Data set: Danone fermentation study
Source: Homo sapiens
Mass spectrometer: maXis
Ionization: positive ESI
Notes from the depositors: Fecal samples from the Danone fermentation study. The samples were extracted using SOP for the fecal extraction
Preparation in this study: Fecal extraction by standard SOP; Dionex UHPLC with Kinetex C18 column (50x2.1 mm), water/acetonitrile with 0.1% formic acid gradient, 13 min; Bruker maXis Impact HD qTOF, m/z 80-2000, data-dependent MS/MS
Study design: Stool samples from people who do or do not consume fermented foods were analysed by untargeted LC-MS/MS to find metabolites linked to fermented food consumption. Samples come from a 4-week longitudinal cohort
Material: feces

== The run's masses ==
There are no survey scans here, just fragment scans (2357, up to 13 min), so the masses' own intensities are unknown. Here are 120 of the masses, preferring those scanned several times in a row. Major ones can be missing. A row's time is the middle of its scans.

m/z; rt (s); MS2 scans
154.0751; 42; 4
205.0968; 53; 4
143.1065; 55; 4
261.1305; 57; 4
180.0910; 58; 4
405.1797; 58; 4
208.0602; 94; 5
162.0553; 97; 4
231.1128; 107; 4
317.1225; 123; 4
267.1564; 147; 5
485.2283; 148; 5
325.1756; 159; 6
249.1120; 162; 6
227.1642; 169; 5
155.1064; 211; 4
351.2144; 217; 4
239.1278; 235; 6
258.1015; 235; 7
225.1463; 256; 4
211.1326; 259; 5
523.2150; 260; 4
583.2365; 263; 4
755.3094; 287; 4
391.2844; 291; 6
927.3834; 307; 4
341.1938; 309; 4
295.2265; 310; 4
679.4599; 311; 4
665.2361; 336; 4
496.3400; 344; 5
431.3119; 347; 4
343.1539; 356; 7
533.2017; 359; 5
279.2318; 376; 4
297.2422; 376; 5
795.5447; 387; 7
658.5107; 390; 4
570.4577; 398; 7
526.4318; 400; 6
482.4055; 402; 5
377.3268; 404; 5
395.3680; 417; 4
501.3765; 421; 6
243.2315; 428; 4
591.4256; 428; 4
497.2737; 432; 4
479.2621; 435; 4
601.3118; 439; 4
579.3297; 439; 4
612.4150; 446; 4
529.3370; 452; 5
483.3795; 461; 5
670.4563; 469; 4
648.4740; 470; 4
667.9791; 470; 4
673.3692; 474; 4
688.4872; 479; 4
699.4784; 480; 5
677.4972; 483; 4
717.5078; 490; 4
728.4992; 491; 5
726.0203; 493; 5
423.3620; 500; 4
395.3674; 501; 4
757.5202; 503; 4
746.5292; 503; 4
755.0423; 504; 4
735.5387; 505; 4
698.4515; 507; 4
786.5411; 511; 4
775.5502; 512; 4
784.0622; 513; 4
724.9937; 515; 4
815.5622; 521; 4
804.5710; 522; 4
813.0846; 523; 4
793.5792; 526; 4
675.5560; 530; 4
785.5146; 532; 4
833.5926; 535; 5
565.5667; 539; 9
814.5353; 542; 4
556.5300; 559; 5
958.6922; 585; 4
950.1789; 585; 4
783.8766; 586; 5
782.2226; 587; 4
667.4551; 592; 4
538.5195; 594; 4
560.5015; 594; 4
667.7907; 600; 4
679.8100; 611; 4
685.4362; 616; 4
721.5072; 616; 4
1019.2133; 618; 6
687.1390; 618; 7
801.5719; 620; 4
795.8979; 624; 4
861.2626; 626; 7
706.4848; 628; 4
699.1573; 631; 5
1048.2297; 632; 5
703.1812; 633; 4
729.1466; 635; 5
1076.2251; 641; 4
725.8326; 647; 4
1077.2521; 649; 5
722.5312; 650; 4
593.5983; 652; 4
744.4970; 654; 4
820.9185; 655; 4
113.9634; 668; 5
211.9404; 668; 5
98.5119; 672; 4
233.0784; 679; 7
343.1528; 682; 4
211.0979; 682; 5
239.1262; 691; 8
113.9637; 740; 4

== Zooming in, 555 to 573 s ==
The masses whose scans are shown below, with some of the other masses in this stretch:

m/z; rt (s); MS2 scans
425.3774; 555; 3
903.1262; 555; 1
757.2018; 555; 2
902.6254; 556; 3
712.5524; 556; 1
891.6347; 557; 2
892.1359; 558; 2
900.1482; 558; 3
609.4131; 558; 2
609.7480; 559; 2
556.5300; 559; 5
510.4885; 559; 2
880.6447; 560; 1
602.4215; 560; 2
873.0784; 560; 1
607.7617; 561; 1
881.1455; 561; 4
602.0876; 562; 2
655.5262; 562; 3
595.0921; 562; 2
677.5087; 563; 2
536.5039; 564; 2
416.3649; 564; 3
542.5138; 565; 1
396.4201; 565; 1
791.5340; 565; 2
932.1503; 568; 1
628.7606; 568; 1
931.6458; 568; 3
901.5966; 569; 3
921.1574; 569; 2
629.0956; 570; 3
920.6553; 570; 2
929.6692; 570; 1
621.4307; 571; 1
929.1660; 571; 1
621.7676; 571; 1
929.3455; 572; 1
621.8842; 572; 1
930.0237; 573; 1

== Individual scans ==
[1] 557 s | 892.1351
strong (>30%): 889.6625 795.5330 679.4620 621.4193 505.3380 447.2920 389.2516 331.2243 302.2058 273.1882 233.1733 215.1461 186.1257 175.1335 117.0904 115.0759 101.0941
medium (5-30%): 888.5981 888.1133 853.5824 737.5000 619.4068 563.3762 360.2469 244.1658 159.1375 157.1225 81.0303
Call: Small ions: 159.1375 C9H19O2+, 157.1225 C9H17O2+, 117.0904 C6H13O2+.

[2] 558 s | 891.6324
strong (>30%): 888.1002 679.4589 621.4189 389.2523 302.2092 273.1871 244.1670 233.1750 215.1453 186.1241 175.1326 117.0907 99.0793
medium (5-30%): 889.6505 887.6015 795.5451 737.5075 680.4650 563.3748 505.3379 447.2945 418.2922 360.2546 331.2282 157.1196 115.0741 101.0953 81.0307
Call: Small ions: 117.0907 C6H13O2+.

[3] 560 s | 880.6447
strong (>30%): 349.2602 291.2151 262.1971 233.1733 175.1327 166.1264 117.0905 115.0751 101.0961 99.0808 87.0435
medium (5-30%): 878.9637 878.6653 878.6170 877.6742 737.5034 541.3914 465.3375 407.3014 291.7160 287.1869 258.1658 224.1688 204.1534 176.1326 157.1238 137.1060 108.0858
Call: Small ions: 117.0905 C6H13O2+, 115.0751 C6H11O2+, 101.0961 C6H13O+, 99.0808 C6H11O+, 87.0435 C4H7O2+.

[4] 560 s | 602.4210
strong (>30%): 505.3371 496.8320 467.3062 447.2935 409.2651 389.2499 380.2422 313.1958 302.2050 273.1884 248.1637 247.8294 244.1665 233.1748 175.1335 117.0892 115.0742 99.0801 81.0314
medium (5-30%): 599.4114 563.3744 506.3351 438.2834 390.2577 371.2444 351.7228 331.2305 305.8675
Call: Small ions: 99.0801 C6H11O+.

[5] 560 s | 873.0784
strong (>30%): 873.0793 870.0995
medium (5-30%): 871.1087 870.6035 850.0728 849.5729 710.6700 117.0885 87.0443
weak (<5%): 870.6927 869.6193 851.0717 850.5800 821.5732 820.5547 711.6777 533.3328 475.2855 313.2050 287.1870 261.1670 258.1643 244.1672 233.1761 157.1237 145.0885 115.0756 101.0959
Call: Small ions: 115.0756 C6H11O2+, 101.0959 C6H13O+, 87.0443 C4H7O2+.

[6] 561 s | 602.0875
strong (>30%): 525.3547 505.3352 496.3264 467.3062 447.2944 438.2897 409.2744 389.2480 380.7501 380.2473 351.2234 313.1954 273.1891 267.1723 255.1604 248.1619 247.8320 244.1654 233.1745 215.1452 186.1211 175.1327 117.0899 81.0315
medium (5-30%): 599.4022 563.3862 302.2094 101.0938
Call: Unassigned.

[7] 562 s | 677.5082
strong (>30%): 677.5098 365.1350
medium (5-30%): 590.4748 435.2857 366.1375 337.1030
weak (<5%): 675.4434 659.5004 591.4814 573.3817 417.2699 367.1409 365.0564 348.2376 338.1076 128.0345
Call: Best ion formula, uncertain: C37H70N2NaO7+.

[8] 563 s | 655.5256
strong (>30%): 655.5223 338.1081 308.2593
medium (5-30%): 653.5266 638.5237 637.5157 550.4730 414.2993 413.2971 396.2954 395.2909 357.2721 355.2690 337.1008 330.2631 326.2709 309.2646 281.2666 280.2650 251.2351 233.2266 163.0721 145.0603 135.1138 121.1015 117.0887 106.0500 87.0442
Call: Composition C37H71N2O7+; not identified further.

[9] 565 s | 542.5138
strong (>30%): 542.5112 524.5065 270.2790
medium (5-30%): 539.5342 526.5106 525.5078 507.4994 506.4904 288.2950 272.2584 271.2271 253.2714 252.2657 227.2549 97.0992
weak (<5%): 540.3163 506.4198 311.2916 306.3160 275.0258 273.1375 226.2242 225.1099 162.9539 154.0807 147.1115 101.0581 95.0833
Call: Composition C33H68NO4+; not identified further. A better scan would help confirm this.

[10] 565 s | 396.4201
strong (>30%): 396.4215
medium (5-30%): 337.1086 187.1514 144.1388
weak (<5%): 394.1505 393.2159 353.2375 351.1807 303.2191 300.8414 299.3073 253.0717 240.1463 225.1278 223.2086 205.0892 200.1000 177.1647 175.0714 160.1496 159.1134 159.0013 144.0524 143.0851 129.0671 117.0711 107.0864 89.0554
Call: Best ion formula, uncertain: C26H54NO+. A better scan would help confirm this.

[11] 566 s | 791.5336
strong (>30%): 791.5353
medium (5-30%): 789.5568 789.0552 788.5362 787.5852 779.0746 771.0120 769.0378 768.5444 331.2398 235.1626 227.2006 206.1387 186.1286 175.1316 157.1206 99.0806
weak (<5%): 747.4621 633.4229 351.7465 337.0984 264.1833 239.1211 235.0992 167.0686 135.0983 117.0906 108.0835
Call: Small ions: 117.0906 C6H13O2+, 99.0806 C6H11O+.

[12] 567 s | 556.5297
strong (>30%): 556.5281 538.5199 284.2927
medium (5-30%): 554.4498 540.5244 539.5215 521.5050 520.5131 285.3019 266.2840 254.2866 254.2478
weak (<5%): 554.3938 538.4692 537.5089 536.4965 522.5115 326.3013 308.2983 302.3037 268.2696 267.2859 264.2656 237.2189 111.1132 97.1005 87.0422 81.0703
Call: C34H70NO4+; most likely C34H69NO4 as [M+H]+. No structure assigned. A better scan would help confirm this.
Fragment ions: m/z 81.0703 C6H9+; m/z 97.1005 C7H13+; m/z 254.2478 C16H32NO+; m/z 266.2840 C18H36N+; m/z 302.3037 C18H40NO2+; m/z 538.5199 C34H68NO3+ loss of H2O; m/z 556.5281 precursor

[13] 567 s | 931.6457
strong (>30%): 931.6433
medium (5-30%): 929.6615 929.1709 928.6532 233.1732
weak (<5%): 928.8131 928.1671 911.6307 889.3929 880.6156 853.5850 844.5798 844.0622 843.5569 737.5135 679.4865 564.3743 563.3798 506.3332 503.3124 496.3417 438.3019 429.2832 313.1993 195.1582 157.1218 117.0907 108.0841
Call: Small ions: 157.1218 C9H17O2+, 117.0907 C6H13O2+.

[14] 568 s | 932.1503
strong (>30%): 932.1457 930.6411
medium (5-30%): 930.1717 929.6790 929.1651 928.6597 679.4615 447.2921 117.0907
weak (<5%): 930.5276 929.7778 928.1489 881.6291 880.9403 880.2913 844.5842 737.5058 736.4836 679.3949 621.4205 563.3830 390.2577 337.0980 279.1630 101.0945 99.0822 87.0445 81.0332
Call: Small ions: 117.0907 C6H13O2+, 87.0445 C4H7O2+, 81.0332 C5H5O+.

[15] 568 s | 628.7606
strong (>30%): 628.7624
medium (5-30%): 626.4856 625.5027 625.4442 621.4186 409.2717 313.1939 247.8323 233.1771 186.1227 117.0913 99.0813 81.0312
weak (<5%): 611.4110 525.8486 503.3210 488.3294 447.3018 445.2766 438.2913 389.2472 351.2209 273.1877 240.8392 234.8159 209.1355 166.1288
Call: Likely inorganic or metal-containing ion. A better scan would help confirm this.

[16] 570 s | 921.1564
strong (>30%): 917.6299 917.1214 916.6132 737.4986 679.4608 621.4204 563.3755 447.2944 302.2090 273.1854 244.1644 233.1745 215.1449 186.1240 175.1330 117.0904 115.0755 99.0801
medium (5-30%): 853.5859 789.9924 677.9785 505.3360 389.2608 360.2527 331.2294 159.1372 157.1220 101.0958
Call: Small ions: 157.1220 C9H17O2+, 115.0755 C6H11O2+, 101.0958 C6H13O+, 99.0801 C6H11O+.

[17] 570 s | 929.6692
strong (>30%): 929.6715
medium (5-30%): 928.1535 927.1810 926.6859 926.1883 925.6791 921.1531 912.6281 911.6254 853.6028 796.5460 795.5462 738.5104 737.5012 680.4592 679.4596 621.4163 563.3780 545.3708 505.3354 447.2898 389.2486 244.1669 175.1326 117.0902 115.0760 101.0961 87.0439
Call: Small ions: 101.0961 C6H13O+, 87.0439 C4H7O2+.

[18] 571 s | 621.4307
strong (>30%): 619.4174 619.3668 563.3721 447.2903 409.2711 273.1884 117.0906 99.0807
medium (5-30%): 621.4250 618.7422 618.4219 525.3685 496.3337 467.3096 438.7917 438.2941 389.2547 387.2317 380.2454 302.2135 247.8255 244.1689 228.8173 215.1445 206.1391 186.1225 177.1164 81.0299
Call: Small ions: 117.0906 C6H13O2+, 99.0807 C6H11O+.

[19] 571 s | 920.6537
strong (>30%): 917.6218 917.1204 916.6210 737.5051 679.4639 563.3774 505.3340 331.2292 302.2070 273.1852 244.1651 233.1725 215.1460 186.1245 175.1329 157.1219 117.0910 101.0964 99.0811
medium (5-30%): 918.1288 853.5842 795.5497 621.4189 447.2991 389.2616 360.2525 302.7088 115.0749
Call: Small ions: 157.1219 C9H17O2+, 117.0910 C6H13O2+, 115.0749 C6H11O2+, 101.0964 C6H13O+.

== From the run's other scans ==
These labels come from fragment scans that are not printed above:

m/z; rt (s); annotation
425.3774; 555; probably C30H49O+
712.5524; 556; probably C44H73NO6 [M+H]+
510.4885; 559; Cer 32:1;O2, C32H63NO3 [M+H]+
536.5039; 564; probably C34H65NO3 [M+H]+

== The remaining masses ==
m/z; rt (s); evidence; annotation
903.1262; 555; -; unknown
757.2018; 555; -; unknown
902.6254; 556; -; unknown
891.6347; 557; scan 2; unknown
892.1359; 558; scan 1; unknown
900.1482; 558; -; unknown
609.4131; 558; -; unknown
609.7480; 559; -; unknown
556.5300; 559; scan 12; probably C34H69NO4 [M+H]+
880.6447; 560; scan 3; unknown
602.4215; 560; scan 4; unknown
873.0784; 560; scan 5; unknown
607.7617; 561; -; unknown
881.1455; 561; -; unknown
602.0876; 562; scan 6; unknown
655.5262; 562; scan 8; probably C37H71N2O7+
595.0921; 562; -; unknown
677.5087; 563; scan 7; tentatively C37H70N2NaO7+
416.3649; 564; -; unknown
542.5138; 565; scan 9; probably C33H68NO4+
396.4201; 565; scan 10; tentatively C26H54NO+
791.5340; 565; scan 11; unknown
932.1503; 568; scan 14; unknown
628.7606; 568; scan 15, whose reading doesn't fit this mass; unknown
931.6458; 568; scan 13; unknown
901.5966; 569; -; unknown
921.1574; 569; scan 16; unknown
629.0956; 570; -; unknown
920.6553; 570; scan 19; unknown
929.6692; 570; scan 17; unknown
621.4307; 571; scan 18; unknown
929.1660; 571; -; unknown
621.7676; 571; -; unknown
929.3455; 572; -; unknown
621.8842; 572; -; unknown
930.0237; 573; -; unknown